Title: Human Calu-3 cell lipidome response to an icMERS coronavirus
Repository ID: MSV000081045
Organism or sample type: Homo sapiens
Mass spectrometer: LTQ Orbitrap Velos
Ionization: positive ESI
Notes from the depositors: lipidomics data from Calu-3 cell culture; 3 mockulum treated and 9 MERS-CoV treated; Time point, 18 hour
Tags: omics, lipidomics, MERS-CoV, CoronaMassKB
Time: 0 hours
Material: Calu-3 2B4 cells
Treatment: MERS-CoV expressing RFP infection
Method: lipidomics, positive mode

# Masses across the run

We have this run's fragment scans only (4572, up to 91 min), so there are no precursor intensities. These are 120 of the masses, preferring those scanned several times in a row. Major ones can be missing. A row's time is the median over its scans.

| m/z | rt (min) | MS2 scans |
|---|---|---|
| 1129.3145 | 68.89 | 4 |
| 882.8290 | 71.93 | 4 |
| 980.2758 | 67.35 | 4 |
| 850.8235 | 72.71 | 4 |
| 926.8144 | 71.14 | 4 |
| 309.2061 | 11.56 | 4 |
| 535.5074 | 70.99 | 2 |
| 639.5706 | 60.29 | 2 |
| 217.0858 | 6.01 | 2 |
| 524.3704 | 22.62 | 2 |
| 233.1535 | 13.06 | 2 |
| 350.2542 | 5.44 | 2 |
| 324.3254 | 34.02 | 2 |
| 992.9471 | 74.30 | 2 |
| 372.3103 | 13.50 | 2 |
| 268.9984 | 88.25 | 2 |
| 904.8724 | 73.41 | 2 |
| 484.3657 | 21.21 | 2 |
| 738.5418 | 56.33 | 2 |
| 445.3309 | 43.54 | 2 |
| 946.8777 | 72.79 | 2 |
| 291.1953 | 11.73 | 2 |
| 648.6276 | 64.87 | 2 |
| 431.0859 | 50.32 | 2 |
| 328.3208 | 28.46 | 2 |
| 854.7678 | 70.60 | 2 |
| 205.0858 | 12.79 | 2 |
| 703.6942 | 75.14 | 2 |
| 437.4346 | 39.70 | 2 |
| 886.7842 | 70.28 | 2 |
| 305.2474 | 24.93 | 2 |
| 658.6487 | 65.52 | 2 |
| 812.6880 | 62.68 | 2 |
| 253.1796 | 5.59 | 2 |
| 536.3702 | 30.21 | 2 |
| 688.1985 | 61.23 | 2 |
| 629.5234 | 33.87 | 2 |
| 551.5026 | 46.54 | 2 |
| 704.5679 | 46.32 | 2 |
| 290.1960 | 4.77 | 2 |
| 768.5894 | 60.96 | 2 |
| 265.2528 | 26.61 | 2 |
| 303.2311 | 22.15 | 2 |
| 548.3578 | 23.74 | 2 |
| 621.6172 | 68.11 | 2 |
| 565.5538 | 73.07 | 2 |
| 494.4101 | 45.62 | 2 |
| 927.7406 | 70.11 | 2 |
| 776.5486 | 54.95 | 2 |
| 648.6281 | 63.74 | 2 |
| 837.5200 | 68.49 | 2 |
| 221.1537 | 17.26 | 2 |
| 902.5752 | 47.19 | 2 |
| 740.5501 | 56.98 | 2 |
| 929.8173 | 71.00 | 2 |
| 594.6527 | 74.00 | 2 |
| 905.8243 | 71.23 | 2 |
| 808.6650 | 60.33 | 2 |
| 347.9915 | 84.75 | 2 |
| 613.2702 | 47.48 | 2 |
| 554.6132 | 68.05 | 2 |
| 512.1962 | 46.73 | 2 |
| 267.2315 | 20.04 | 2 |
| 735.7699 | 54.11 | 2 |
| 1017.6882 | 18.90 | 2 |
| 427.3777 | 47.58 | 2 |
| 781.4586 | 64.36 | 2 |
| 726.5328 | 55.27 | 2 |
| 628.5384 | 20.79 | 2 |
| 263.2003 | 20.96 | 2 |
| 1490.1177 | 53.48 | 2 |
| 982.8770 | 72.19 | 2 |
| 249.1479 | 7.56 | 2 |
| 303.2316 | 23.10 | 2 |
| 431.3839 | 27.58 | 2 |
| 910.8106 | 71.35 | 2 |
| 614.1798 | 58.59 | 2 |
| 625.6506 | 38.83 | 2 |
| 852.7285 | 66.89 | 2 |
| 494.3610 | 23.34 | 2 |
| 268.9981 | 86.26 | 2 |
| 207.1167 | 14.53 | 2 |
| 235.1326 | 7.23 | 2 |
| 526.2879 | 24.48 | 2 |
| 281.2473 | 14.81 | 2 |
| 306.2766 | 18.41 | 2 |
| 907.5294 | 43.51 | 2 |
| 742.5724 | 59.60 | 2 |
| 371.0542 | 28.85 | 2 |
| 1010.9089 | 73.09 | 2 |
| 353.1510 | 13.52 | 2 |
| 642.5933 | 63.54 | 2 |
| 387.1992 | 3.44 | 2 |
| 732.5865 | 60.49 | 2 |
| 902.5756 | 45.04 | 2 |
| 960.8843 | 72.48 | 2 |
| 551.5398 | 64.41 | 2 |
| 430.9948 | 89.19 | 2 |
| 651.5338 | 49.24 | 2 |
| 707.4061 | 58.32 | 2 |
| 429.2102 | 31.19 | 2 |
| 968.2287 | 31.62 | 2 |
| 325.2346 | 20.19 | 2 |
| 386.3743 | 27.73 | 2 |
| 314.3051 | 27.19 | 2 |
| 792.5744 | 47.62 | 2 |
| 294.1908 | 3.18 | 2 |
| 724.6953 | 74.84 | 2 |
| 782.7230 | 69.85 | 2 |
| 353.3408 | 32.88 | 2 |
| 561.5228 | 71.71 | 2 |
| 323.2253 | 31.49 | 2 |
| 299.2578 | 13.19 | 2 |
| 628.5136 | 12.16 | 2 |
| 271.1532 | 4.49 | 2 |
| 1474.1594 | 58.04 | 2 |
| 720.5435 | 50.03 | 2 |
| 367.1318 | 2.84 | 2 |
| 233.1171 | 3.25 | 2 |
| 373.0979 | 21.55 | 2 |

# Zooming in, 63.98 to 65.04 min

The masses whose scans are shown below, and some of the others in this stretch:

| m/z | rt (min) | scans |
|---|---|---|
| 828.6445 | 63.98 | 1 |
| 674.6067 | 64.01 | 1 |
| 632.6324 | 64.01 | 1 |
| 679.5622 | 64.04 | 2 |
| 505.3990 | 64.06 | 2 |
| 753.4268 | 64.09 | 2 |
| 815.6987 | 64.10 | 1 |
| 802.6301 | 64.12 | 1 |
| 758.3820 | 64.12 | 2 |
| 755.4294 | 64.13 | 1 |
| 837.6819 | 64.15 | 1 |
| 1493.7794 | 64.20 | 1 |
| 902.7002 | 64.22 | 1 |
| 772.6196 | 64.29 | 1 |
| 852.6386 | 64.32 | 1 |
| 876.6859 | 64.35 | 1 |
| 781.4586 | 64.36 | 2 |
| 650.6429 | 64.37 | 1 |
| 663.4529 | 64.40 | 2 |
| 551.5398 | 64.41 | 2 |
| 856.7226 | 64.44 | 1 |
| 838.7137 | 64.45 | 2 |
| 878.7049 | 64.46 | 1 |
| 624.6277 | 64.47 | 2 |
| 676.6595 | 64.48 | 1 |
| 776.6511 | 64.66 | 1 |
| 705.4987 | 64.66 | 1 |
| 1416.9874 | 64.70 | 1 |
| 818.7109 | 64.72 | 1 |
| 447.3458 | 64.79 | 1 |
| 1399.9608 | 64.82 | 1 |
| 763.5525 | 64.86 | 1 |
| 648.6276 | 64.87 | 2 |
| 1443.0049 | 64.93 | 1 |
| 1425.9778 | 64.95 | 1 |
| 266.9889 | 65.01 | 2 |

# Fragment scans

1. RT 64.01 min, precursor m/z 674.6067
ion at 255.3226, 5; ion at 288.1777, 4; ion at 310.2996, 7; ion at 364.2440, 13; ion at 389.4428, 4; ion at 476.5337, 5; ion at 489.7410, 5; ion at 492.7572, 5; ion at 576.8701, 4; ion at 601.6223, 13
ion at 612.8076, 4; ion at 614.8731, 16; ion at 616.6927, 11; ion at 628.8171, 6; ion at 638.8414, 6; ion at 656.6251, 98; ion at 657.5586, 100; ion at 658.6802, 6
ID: Reads as inorganic or metal-containing ion. Confidence 0.65.

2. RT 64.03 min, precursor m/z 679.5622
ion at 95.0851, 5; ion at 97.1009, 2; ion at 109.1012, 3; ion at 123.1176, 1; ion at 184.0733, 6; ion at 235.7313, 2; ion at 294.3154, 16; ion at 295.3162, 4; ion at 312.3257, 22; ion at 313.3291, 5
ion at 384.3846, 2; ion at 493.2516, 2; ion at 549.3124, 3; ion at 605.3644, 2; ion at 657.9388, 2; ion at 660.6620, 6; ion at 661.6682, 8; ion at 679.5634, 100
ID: Ion formula probably C43H76NaO4+. Another ion of the same compound would help confirm this.

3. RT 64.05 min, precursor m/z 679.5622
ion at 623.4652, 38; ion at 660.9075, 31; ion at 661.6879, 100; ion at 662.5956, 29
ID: The ion is C43H76NaO4+. Another ion of the same compound would help confirm this.

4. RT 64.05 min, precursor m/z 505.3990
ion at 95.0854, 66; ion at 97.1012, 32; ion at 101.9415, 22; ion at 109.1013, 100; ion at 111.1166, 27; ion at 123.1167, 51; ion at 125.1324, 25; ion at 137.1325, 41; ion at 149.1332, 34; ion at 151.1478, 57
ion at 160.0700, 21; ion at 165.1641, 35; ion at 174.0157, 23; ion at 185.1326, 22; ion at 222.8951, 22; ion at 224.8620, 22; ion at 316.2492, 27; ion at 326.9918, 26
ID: Fragments with one fitting formula: 165.1641 C12H21+, 151.1478 C11H19+, 137.1325 C10H17+, 125.1324 C9H17+, 123.1167 C9H15+, 111.1166 C8H15+, 109.1013 C8H13+, 97.1012 C7H13+, 95.0854 C7H11+. Ranked ion formulas (unconfirmed): C30H53N2O4+, score 0.39. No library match.

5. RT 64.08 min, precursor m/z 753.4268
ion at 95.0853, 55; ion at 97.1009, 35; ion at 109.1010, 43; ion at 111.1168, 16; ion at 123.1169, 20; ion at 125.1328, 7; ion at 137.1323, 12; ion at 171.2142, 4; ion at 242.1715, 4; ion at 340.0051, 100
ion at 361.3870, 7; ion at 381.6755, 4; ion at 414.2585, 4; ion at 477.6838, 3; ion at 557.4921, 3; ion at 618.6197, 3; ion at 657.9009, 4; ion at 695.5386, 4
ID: Fragments with one fitting formula: 137.1323 C10H17+, 125.1328 C9H17+, 123.1169 C9H15+, 111.1168 C8H15+, 109.1010 C8H13+, 97.1009 C7H13+, 95.0853 C7H11+. No confident formula. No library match.

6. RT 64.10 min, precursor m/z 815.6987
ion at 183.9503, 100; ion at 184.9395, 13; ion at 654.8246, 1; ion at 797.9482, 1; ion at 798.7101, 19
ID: Ion formula probably C47H96N2O6P+. Some main peaks are unassigned, so the spectrum may be mixed.

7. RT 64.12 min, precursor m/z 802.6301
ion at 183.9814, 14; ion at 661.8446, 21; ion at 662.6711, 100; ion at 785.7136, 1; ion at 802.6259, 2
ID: Tentatively the lipid PE 40:1 (C45H88NO8P, [M+H]+). Confidence 0.53.

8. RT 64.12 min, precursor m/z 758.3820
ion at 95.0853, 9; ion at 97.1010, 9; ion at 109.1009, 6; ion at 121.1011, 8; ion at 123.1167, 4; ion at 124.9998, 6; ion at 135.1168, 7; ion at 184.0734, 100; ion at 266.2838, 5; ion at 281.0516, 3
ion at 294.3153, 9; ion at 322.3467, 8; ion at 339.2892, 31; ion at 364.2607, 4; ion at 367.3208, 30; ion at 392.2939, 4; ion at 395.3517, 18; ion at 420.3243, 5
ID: Fragments with one fitting formula: 135.1168 C10H15+, 121.1011 C9H13+, 109.1009 C8H13+, 97.1010 C7H13+, 95.0853 C7H11+. No confident formula. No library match.

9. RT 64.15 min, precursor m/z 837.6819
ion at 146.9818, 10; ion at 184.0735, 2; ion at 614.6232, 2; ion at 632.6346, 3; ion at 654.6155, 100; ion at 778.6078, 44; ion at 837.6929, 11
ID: Probably SM 42:1;O2, C47H95N2O6P, as [M+Na]+. Confidence 0.83.
Annotated peaks: 778.6078 = C44H86NNaO6P+ loss of C3H9N; 146.9818 = C2H5NaO4P+

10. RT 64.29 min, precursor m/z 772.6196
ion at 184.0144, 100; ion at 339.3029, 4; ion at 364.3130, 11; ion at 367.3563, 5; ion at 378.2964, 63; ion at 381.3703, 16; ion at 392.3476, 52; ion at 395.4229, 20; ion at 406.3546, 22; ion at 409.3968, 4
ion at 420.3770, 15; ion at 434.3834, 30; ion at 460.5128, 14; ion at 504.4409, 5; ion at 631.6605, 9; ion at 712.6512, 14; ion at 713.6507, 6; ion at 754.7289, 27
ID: The ion is C44H87NO7P+. This scan alone may not settle the call.

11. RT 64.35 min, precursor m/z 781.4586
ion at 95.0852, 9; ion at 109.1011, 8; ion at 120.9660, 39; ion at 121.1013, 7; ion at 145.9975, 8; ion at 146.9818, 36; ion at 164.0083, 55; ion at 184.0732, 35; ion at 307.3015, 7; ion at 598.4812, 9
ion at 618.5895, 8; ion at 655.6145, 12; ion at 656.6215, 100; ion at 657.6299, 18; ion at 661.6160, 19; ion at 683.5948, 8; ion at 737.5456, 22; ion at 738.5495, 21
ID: Fragments with one fitting formula: 121.1013 C9H13+, 109.1011 C8H13+, 95.0852 C7H11+. No confident formula. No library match.

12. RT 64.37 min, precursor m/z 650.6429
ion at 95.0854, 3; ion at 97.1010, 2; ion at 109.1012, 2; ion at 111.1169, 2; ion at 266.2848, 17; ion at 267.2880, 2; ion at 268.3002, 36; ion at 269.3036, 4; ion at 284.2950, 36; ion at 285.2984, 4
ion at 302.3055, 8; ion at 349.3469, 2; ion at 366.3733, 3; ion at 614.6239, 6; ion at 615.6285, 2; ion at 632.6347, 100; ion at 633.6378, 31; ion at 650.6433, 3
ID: Tentatively the lipid Cer 42:1;O2 (C42H83NO3, [M+H]+). Confidence 0.65.
Annotated peaks: 650.6433 = C42H84NO3+ precursor; 632.6347 = C42H82NO2+ loss of H2O; 614.6239 = C42H80NO+ loss of 2 H2O; 302.3055 = C18H40NO2+; 284.2950 = C18H38NO+; 268.3002 = C18H38N+; 266.2848 = C18H36N+

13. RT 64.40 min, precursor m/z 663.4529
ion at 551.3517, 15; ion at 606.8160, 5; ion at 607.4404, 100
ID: The ion is C42H64O4P+. This scan alone may not settle the call. Some main peaks are unassigned, so the spectrum may be mixed.

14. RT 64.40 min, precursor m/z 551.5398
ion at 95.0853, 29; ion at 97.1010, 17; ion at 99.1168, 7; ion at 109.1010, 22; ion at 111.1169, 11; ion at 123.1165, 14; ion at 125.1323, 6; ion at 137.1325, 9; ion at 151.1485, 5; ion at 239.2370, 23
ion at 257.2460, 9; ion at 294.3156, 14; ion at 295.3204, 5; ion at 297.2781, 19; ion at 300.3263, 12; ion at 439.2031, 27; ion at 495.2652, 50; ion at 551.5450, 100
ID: Fragments with one fitting formula: 151.1485 C11H19+, 137.1325 C10H17+, 125.1323 C9H17+, 123.1165 C9H15+, 111.1169 C8H15+, 109.1010 C8H13+, 99.1168 C7H15+, 97.1010 C7H13+, 95.0853 C7H11+. No confident formula. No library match.

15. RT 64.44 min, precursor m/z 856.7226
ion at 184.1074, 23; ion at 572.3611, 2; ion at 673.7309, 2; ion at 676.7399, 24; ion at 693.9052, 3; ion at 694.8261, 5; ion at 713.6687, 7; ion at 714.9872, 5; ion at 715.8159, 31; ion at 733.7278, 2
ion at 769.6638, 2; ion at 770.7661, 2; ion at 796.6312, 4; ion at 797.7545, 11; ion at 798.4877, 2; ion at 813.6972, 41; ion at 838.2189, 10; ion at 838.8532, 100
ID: Ion formula probably C50H98NO9+. This scan alone may not settle the call. Some main peaks are unassigned, so the spectrum may be mixed.

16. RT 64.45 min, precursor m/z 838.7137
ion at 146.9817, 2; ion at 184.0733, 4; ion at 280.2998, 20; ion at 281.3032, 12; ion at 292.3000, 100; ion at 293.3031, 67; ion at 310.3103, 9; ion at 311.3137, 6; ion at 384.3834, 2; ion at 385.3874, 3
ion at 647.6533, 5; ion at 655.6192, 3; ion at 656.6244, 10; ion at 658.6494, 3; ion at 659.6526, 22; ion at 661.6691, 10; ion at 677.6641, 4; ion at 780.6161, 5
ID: Tentatively the lipid HexCer 44:2;O2 (C50H95NO8, [M+H]+). Confidence 0.58.
Annotated peaks: 656.6244 = C48H80+•; 310.3103 = C20H40NO+; 292.3000 = C20H38N+; 280.2998 = C19H38N+

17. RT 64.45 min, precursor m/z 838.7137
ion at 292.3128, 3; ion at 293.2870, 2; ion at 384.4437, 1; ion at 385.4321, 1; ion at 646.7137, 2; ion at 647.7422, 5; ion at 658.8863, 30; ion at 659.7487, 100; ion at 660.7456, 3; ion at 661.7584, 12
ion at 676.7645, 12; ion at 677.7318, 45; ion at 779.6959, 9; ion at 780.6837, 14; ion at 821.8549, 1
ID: The ion is C50H96NO8+. This scan alone may not settle the call.

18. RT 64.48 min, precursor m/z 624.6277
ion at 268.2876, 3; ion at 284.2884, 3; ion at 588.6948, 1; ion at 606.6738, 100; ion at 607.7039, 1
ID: The ion is C40H82NO3+. This scan alone may not settle the call. Some main peaks are unassigned, so the spectrum may be mixed.

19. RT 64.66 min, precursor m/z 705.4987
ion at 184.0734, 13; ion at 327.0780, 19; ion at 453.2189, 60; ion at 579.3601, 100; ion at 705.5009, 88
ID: Ion formula probably C42H70N2NaO3S+. This scan alone may not settle the call. Confidence 0.70.
Annotated peaks: 705.5009 = C42H70N2NaO3S+ precursor; 579.3601 = C33H52N2NaO3S+; 453.2189 = C24H34N2NaO3S+

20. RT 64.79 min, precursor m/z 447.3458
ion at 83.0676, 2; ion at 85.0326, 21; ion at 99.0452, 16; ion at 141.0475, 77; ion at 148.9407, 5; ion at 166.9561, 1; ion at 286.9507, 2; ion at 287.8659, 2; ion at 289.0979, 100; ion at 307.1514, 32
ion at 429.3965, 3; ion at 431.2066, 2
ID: Ion formula probably C28H47O4+. This scan alone may not settle the call. Some main peaks are unassigned, so the spectrum may be mixed.

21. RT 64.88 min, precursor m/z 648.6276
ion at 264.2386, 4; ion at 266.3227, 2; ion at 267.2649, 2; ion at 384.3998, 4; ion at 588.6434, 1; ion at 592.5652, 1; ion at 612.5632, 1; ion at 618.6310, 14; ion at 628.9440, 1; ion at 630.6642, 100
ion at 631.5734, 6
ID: Reads as inorganic or metal-containing ion. Confidence 0.80.

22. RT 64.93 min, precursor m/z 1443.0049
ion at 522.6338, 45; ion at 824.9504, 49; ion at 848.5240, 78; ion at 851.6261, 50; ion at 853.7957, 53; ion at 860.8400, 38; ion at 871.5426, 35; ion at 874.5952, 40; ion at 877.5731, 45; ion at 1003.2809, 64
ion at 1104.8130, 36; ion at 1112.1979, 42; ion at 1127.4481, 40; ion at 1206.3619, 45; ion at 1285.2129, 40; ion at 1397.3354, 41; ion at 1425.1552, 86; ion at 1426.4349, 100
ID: Ion formula probably C79H146NO17P2+. This scan alone may not settle the call. Some main peaks are unassigned, so the spectrum may be mixed.

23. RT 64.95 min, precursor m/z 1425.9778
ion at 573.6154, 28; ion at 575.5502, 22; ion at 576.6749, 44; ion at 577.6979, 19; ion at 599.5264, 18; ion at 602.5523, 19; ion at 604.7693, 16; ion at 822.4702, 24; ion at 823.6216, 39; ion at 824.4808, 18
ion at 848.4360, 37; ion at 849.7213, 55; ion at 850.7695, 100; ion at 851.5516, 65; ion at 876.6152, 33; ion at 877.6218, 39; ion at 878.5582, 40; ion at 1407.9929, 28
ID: Ion formula probably C79H143O17P2+. Another ion of the same compound would help confirm this. Some main peaks are unassigned, so the spectrum may be mixed.

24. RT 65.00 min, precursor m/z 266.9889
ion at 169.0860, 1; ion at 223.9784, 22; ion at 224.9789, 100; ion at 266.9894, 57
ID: Reads as inorganic or metal-containing ion. Confidence 0.80.

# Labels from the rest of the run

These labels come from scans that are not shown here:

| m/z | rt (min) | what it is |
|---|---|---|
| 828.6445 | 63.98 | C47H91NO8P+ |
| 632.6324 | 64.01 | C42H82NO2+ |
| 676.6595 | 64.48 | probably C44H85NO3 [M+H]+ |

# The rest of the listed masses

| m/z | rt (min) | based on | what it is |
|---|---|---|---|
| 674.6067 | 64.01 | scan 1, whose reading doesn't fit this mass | no label |
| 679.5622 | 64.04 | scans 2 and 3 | tentatively C43H76NaO4+ |
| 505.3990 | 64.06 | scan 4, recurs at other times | no label (perhaps background, or a peak's tail) |
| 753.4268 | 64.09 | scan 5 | no label |
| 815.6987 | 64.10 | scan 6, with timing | probably [M+H]+ of the molecule that gives 837.6819 (likely SM 42:1;O2) |
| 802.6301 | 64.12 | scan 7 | tentatively PE 40:1, C45H88NO8P [M+H]+ |
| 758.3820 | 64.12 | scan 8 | no label |
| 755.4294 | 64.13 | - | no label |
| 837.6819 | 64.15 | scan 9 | likely SM 42:1;O2, C47H95N2O6P [M+Na]+ |
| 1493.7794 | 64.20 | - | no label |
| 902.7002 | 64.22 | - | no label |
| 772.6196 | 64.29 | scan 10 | probably C44H87NO7P+ |
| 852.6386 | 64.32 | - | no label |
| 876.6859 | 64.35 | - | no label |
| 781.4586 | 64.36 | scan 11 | no label |
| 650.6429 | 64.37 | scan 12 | tentatively Cer 42:1;O2, C42H83NO3 [M+H]+ |
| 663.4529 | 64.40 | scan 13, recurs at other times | probably C42H64O4P+ (the spectrum may be mixed) (perhaps background, or a peak's tail) |
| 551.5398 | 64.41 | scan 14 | no label |
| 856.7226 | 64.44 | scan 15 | tentatively C50H98NO9+ (the spectrum may be mixed) |
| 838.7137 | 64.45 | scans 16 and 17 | tentatively HexCer 44:2;O2, C50H95NO8 [M+H]+ |
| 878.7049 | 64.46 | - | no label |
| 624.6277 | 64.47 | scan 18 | probably C40H82NO3+ (the spectrum may be mixed) |
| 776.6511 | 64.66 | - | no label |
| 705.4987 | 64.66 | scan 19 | tentatively C42H70N2NaO3S+ |
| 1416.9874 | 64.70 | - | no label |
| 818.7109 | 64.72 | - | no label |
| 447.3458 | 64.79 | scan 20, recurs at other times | tentatively C28H47O4+ (the spectrum may be mixed) (perhaps background, or a peak's tail) |
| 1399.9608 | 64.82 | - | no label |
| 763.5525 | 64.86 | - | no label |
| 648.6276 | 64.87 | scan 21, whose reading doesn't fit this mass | no label |
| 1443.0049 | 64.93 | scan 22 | tentatively C79H146NO17P2+ (the spectrum may be mixed) |
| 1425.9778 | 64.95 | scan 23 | tentatively C79H143O17P2+ (the spectrum may be mixed) |
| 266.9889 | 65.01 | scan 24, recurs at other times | probably an inorganic or metal-containing ion (perhaps background, or a peak's tail) |

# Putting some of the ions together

- At 64.15 min, 2 masses probably come from one molecule, likely SM 42:1;O2 (C47H95N2O6P): 837.6819 [M+Na]+ and 815.6987 [M+H]+.